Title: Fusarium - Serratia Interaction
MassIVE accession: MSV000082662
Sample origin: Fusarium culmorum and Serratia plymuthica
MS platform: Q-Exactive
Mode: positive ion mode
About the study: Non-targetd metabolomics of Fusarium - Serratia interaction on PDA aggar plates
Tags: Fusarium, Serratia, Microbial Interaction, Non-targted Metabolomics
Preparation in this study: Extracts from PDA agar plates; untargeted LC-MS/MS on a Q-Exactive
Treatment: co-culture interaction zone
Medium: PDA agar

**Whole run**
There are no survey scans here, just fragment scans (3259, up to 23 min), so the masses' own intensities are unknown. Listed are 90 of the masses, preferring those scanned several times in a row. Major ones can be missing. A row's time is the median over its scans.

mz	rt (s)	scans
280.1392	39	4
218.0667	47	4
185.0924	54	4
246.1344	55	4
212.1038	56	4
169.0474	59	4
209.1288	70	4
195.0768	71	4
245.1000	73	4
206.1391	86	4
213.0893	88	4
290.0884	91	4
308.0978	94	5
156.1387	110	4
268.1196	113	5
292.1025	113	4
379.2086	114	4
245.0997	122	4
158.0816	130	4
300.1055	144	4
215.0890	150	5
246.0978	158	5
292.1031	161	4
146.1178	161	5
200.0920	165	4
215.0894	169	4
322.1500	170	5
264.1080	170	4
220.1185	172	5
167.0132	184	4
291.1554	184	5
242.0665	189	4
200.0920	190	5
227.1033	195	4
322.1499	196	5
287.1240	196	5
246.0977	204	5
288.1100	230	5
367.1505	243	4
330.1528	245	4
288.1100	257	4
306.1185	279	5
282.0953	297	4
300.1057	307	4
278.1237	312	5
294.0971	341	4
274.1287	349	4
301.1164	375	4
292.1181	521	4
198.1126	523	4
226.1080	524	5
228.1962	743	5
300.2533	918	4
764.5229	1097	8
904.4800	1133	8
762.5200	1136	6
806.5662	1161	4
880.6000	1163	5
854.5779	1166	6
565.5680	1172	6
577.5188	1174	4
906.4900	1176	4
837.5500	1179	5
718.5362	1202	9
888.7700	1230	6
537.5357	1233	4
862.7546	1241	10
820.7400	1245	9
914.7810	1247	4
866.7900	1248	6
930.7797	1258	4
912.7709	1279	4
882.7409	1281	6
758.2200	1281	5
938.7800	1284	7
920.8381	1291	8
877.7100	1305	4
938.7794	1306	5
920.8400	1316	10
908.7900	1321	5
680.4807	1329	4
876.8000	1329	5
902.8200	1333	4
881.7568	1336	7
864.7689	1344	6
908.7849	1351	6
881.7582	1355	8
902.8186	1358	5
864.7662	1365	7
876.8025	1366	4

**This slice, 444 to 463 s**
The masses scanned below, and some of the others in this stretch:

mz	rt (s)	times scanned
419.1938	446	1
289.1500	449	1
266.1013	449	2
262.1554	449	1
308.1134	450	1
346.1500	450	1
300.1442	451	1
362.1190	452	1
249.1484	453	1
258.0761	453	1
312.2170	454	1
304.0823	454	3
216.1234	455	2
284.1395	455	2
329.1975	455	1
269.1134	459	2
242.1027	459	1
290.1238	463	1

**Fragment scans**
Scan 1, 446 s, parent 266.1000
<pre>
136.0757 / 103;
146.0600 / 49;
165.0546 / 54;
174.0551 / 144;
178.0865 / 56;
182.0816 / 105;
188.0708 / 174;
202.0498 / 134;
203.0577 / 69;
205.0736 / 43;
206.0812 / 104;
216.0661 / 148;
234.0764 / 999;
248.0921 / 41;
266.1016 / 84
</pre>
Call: Best ion formula, uncertain: C13H16NO5+.
Peaks:
- m/z 266.1016 precursor
- m/z 248.0921 C13H14NO4+ (H2O lost)
- m/z 234.0764 C12H12NO4+ (CH4O lost)
- m/z 216.0661 C12H10NO3+
- m/z 206.0812 C11H12NO3+ (C2H4O2 lost)
- m/z 202.0498 C11H8NO3+
- m/z 188.0708 C11H10NO2+ (C2H6O3 lost)
- m/z 182.0816 C9H12NO3+ (C4H4O2 lost)
- m/z 178.0865 C10H12NO2+ (C3H4O3 lost)
- m/z 174.0551 C10H8NO2+ (C3H8O3 lost)
- m/z 165.0546 C9H9O3+ (C4H7NO2 lost)
- m/z 146.0600 C9H8NO+ (C4H8O4 lost)
- m/z 136.0757 C8H10NO+ (C5H6O4 lost)

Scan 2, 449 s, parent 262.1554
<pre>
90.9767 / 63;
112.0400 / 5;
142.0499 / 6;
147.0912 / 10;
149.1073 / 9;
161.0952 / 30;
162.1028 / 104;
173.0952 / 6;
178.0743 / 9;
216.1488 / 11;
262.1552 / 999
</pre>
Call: Best ion formula, uncertain: C14H20N3O2+.
Peaks:
- m/z 262.1552 precursor
- m/z 216.1488 C13H18N3+ (CH2O2 lost)
- m/z 162.1028 C9H12N3+ (C5H8O2 lost)
- m/z 149.1073 C9H13N2+ (C5H7NO2 lost)
- m/z 147.0912 C9H11N2+ (C5H9NO2 lost)
- m/z 112.0400 C5H6NO2+ (C9H14N2 lost)
Structure candidates for C14H19N3O2 [M+H]+, most likely first:
- 28% 5-(2-amino-5,6-dimethyl-1H-benzimidazol-1-yl)pentanoic acid, Cc1cc2nc(N)n(CCCCC(=O)O)c2cc1C
- 72% not listed

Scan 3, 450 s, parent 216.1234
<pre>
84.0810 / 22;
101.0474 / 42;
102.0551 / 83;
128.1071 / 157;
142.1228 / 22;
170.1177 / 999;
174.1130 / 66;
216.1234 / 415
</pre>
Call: C10H18NO4+; most likely C10H17NO4 as [M+H]+. No structure assigned. Class: Carboxylic acids and derivatives.
Peaks:
- m/z 216.1234 precursor
- m/z 174.1130 C8H16NO3+ (C2H2O lost)
- m/z 170.1177 C9H16NO2+ (CH2O2 lost)
- m/z 128.1071 C7H14NO+ (C3H4O3 lost)
- m/z 102.0551 C4H8NO2+ (C6H10O2 lost)

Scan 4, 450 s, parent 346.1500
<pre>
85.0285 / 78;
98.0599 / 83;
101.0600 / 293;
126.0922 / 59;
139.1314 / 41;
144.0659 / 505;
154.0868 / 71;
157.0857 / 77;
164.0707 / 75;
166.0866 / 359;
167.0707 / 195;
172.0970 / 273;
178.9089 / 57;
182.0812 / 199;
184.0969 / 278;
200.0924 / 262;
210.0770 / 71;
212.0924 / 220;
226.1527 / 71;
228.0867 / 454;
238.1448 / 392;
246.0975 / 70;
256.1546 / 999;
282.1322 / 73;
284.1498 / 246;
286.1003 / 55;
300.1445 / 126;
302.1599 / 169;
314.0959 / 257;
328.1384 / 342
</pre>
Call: Ion formula C15H24NO8+; adduct and structure open.
Peaks:
- m/z 328.1384 C15H22NO7+ (H2O lost)
- m/z 302.1599 C14H24NO6+ (CO2 lost)
- m/z 300.1445 C14H22NO6+ (CH2O2 lost)
- m/z 284.1498 C14H22NO5+ (CH2O3 lost)
- m/z 282.1322 C14H20NO5+ (CH2O2 + H2O lost)
- m/z 256.1546 C13H22NO4+ (C2H2O4 lost)
- m/z 246.0975 C10H16NO6+ (C5H8O2 lost)
- m/z 238.1448 C13H20NO3+ (C2H4O5 lost)
- m/z 228.0867 C10H14NO5+ (C5H10O3 lost)
- m/z 212.0924 C10H14NO4+ (C5H10O4 lost)
- m/z 210.0770 C10H12NO4+ (C5H12O4 lost)
- m/z 200.0924 C9H14NO4+ (C6H10O4 lost)
- m/z 184.0969 C9H14NO3+ (C6H10O5 lost)
- m/z 182.0812 C9H12NO3+ (C6H12O5 lost)
- m/z 172.0970 C8H14NO3+ (C7H10O5 lost)
- m/z 167.0707 C9H11O3+ (C6H13NO5 lost)
- m/z 166.0866 C9H12NO2+ (C6H12O6 lost)
- m/z 164.0707 C9H10NO2+ (C6H14O6 lost)
- m/z 157.0857 C8H13O3+ (C7H11NO5 lost)
- m/z 154.0868 C8H12NO2+ (C7H12O6 lost)
- m/z 144.0659 C6H10NO3+
- m/z 126.0922 C7H12NO+
- m/z 101.0600 C5H9O2+
- m/z 98.0599 C5H8NO+
- m/z 85.0285 C4H5O2+

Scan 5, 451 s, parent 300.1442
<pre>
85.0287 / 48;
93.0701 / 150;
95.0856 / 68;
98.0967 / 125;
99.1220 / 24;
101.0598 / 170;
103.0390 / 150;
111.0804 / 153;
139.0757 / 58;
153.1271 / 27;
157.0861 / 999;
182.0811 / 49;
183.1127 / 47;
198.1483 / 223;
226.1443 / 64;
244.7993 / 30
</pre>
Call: Ion formula C14H22NO6+; adduct and structure open.
Peaks:
- m/z 226.1443 C12H20NO3+ (C2H2O3 lost)
- m/z 198.1483 C11H20NO2+ (C3H2O4 lost)
- m/z 182.0811 C9H12NO3+ (C5H10O3 lost)
- m/z 157.0861 C8H13O3+ (C6H9NO3 lost)
- m/z 139.0757 C8H11O2+ (C6H11NO4 lost)
- m/z 111.0804 C7H11O+ (C7H11NO5 lost)
- m/z 103.0390 C4H7O3+ (C10H15NO3 lost)
- m/z 101.0598 C5H9O2+ (C9H13NO4 lost)
- m/z 98.0967 C6H12N+
- m/z 95.0856 C7H11+
- m/z 93.0701 C7H9+
- m/z 85.0287 C4H5O2+

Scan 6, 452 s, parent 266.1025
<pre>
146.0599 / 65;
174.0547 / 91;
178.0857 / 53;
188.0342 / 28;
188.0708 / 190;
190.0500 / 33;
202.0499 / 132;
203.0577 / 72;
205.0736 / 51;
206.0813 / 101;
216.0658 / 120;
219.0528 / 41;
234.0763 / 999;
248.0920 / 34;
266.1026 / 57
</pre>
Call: C13H16NO5+; most likely C13H15NO5 as [M+H]+. No structure assigned.
Peaks:
- m/z 266.1026 precursor
- m/z 234.0763 C12H12NO4+ (CH4O lost)
- m/z 216.0658 C12H10NO3+
- m/z 206.0813 C11H12NO3+ (C2H4O2 lost)
- m/z 202.0499 C11H8NO3+
- m/z 188.0708 C11H10NO2+ (C2H6O3 lost)
- m/z 178.0857 C10H12NO2+ (C3H4O3 lost)
- m/z 174.0547 C10H8NO2+ (C3H8O3 lost)
- m/z 146.0599 C9H8NO+ (C4H8O4 lost)

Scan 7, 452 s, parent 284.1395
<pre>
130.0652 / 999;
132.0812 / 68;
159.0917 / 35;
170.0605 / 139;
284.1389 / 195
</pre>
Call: cyclo(L-Trp-L-Pro), O=C1NC(Cc2c[nH]c3ccccc23)C(=O)N2CCCC12 or a close isomer (C16H17N3O2, [M+H]+).
Peaks:
- m/z 284.1389 precursor
- m/z 170.0605 C11H8NO+ (C5H10N2O lost)
- m/z 132.0812 C9H10N+ (C7H8N2O2 lost)
- m/z 130.0652 C9H8N+ (C7H10N2O2 lost)

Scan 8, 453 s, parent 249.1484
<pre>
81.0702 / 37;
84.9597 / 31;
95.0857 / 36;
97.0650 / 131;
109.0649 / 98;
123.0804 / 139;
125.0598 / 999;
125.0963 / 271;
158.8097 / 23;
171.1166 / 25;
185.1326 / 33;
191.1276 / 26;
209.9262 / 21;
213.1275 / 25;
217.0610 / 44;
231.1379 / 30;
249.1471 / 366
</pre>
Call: Ion formula C15H21O3+; adduct and structure open. Class: Organooxygen compounds.
Peaks:
- m/z 249.1471 precursor
- m/z 125.0963 C8H13O+ (C7H8O2 lost)
- m/z 125.0598 C7H9O2+ (C8H12O lost)
- m/z 123.0804 C8H11O+ (C7H10O2 lost)
- m/z 109.0649 C7H9O+ (C8H12O2 lost)
- m/z 97.0650 C6H9O+ (C9H12O2 lost)

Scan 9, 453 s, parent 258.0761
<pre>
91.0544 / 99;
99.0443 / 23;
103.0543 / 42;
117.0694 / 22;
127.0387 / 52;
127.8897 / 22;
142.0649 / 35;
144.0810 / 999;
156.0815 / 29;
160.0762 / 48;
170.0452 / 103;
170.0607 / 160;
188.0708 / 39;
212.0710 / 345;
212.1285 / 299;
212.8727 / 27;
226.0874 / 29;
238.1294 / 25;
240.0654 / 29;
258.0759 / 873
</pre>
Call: Ion formula C14H12NO4+; adduct and structure open.
Peaks:
- m/z 258.0759 precursor
- m/z 212.0710 C13H10NO2+ (CH2O2 lost)
- m/z 170.0607 C11H8NO+ (C3H4O3 lost)
- m/z 170.0452 C7H8NO4+ (C7H4 lost)
- m/z 160.0762 C10H10NO+ (C4H2O3 lost)
- m/z 144.0810 C10H10N+ (C4H2O4 lost)
- m/z 127.0387 C6H7O3+ (C8H5NO lost)
- m/z 103.0543 C8H7+ (C6H5NO4 lost)
- m/z 91.0544 C7H7+ (C7H5NO4 lost)

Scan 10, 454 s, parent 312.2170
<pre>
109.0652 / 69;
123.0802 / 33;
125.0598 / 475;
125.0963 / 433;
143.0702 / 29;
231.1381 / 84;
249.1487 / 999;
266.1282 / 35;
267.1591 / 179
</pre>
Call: C17H30NO4+; most likely C17H26O4 as [M+NH4]+. No structure assigned.
Peaks:
- m/z 267.1591 C15H23O4+ (C2H7N lost)
- m/z 249.1487 C15H21O3+
- m/z 231.1381 C15H19O2+
- m/z 125.0963 C8H13O+ (C9H17NO3 lost)
- m/z 125.0598 C7H9O2+ (C10H21NO2 lost)
- m/z 109.0652 C7H9O+

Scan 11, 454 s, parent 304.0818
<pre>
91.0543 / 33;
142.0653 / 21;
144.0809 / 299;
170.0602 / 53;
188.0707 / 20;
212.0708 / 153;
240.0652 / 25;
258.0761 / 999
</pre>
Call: C15H14NO6+; most likely C15H13NO6 as [M+H]+. No structure assigned.
Peaks:
- m/z 258.0761 C14H12NO4+ (CH2O2 lost)
- m/z 212.0708 C13H10NO2+ (C2H4O4 lost)
- m/z 170.0602 C11H8NO+ (C4H6O5 lost)
- m/z 144.0809 C10H10N+ (C5H4O6 lost)

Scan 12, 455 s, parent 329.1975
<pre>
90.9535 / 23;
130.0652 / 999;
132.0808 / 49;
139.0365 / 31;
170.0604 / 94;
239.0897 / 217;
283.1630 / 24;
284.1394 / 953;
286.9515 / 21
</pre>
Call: Precursor loses C2H7N to 284.1394. Ranked ion formulas (unconfirmed): C18H25N4O2+ 0.58. The first would be C18H24N4O2 as [M+H]+. If C18H25N4O2+: peaks explained: 284.1394 C16H18N3O2+, 170.0604 C11H8NO+, 132.0808 C9H10N+, 130.0652 C9H8N+.

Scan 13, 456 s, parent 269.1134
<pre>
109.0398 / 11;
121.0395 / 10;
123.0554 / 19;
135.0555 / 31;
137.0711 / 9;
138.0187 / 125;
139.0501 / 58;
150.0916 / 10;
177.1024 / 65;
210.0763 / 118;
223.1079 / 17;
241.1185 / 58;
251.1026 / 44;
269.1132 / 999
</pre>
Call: C12H17N2O5+; most likely C12H16N2O5 as [M+H]+. No structure assigned. Class: Carboxylic acids and derivatives.
Peaks:
- m/z 269.1132 precursor
- m/z 251.1026 C12H15N2O4+ (H2O lost)
- m/z 241.1185 C11H17N2O4+ (CO lost)
- m/z 223.1079 C11H15N2O3+ (CH2O2 lost)
- m/z 210.0763 C10H12NO4+ (C2H5NO lost)
- m/z 177.1024 C10H13N2O+ (C2H4O4 lost)
- m/z 150.0916 C9H12NO+ (C3H5NO4 lost)
- m/z 139.0501 C6H7N2O2+ (C6H10O3 lost)
- m/z 138.0187 C6H4NO3+ (C6H13NO2 lost)
- m/z 137.0711 C7H9N2O+ (C5H8O4 lost)
- m/z 135.0555 C7H7N2O+ (C5H10O4 lost)
- m/z 123.0554 C6H7N2O+ (C6H10O4 lost)
- m/z 121.0395 C6H5N2O+ (C6H12O4 lost)
- m/z 109.0398 C5H5N2O+ (C7H12O4 lost)

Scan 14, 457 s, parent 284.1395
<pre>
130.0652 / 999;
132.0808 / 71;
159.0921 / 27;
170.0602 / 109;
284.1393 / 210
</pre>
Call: [M+H]+, C16H17N3O2, O=C1NC(Cc2c[nH]c3ccccc23)C(=O)N2CCCC12, cyclo(L-Trp-L-Pro) [level 2].
Peaks:
- m/z 284.1393 precursor
- m/z 170.0602 C11H8NO+ (C5H10N2O lost)
- m/z 159.0921 C10H11N2+ tryptophan immonium
- m/z 132.0808 C9H10N+ (*Cc1c[nH]c2ccccc12)
- m/z 130.0652 C9H8N+ indolylmethyl (quinolinium)

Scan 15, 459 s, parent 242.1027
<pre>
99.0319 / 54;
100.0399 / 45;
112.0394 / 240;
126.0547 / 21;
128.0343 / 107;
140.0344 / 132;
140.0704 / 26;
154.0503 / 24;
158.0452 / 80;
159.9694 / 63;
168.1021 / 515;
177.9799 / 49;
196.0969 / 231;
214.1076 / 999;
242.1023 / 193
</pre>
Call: C11H16NO5+; most likely C11H15NO5 as [M+H]+. No structure assigned. Class: Carboxylic acids and derivatives.
Peaks:
- m/z 242.1023 precursor
- m/z 214.1076 C10H16NO4+ (CO lost)
- m/z 196.0969 C10H14NO3+ (CH2O2 lost)
- m/z 168.1021 C9H14NO2+ (C2H2O3 lost)
- m/z 158.0452 C6H8NO4+ (C5H8O lost)
- m/z 140.0344 C6H6NO3+ (C5H10O2 lost)
- m/z 128.0343 C5H6NO3+ (C6H10O2 lost)
- m/z 112.0394 C5H6NO2+ (C6H10O3 lost)
- m/z 100.0399 C4H6NO2+ (C7H10O3 lost)

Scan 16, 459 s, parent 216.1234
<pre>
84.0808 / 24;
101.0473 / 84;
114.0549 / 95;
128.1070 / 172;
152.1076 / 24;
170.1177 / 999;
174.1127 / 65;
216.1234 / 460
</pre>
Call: C10H18NO4+; most likely C10H17NO4 as [M+H]+. No structure assigned. Class: Carboxylic acids and derivatives.
Peaks:
- m/z 216.1234 precursor
- m/z 174.1127 C8H16NO3+ (C2H2O lost)
- m/z 170.1177 C9H16NO2+ (CH2O2 lost)
- m/z 128.1070 C7H14NO+ (C3H4O3 lost)
- m/z 114.0549 C5H8NO2+ (C5H10O2 lost)

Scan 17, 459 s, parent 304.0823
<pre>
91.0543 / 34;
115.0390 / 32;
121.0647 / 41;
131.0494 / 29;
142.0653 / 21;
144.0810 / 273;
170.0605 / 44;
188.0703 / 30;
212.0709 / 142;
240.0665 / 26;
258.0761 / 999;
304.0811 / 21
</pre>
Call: C15H14NO6+; most likely C15H13NO6 as [M+H]+. No structure assigned.
Peaks:
- m/z 304.0811 precursor
- m/z 258.0761 C14H12NO4+ (CH2O2 lost)
- m/z 212.0709 C13H10NO2+ (C2H4O4 lost)
- m/z 170.0605 C11H8NO+ (C4H6O5 lost)
- m/z 144.0810 C10H10N+ (C5H4O6 lost)
- m/z 121.0647 C8H9O+ (C7H5NO5 lost)

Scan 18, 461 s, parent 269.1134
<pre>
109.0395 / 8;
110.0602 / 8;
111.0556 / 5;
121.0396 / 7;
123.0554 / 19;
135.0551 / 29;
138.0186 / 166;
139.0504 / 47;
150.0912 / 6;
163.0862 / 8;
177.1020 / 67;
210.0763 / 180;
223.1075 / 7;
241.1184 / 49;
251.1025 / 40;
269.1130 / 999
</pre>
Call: C12H17N2O5+; most likely C12H16N2O5 as [M+H]+. No structure assigned. Class: Carboxylic acids and derivatives.
Peaks:
- m/z 269.1130 precursor
- m/z 251.1025 C12H15N2O4+ (H2O lost)
- m/z 241.1184 C11H17N2O4+ (CO lost)
- m/z 210.0763 C10H12NO4+ (C2H5NO lost)
- m/z 177.1020 C10H13N2O+ (C2H4O4 lost)
- m/z 163.0862 C9H11N2O+ (C3H6O4 lost)
- m/z 139.0504 C6H7N2O2+ (C6H10O3 lost)
- m/z 138.0186 C6H4NO3+ (C6H13NO2 lost)
- m/z 135.0551 C7H7N2O+ (C5H10O4 lost)
- m/z 123.0554 C6H7N2O+ (C6H10O4 lost)
- m/z 110.0602 C6H8NO+ (C6H9NO4 lost)
- m/z 109.0395 C5H5N2O+ (C7H12O4 lost)

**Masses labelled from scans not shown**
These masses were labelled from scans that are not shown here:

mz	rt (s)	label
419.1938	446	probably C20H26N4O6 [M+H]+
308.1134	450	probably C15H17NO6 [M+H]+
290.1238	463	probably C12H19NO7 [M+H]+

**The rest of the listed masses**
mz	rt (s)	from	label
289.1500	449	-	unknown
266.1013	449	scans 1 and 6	probably C13H15NO5 [M+H]+
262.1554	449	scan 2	tentatively C14H20N3O2+
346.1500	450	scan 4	C15H24NO8+
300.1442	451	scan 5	C14H22NO6+
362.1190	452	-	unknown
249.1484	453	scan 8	C15H21O3+
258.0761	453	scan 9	C14H12NO4+
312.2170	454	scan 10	probably C17H26O4 [M+NH4]+
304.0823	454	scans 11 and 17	probably C15H13NO6 [M+H]+
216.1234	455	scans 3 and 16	probably C10H17NO4 [M+H]+
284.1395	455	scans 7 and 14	cyclo(L-Trp-L-Pro) or an isomer, C16H17N3O2 [M+H]+
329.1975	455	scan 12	unknown
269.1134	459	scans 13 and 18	probably C12H16N2O5 [M+H]+
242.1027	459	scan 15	probably C11H15NO5 [M+H]+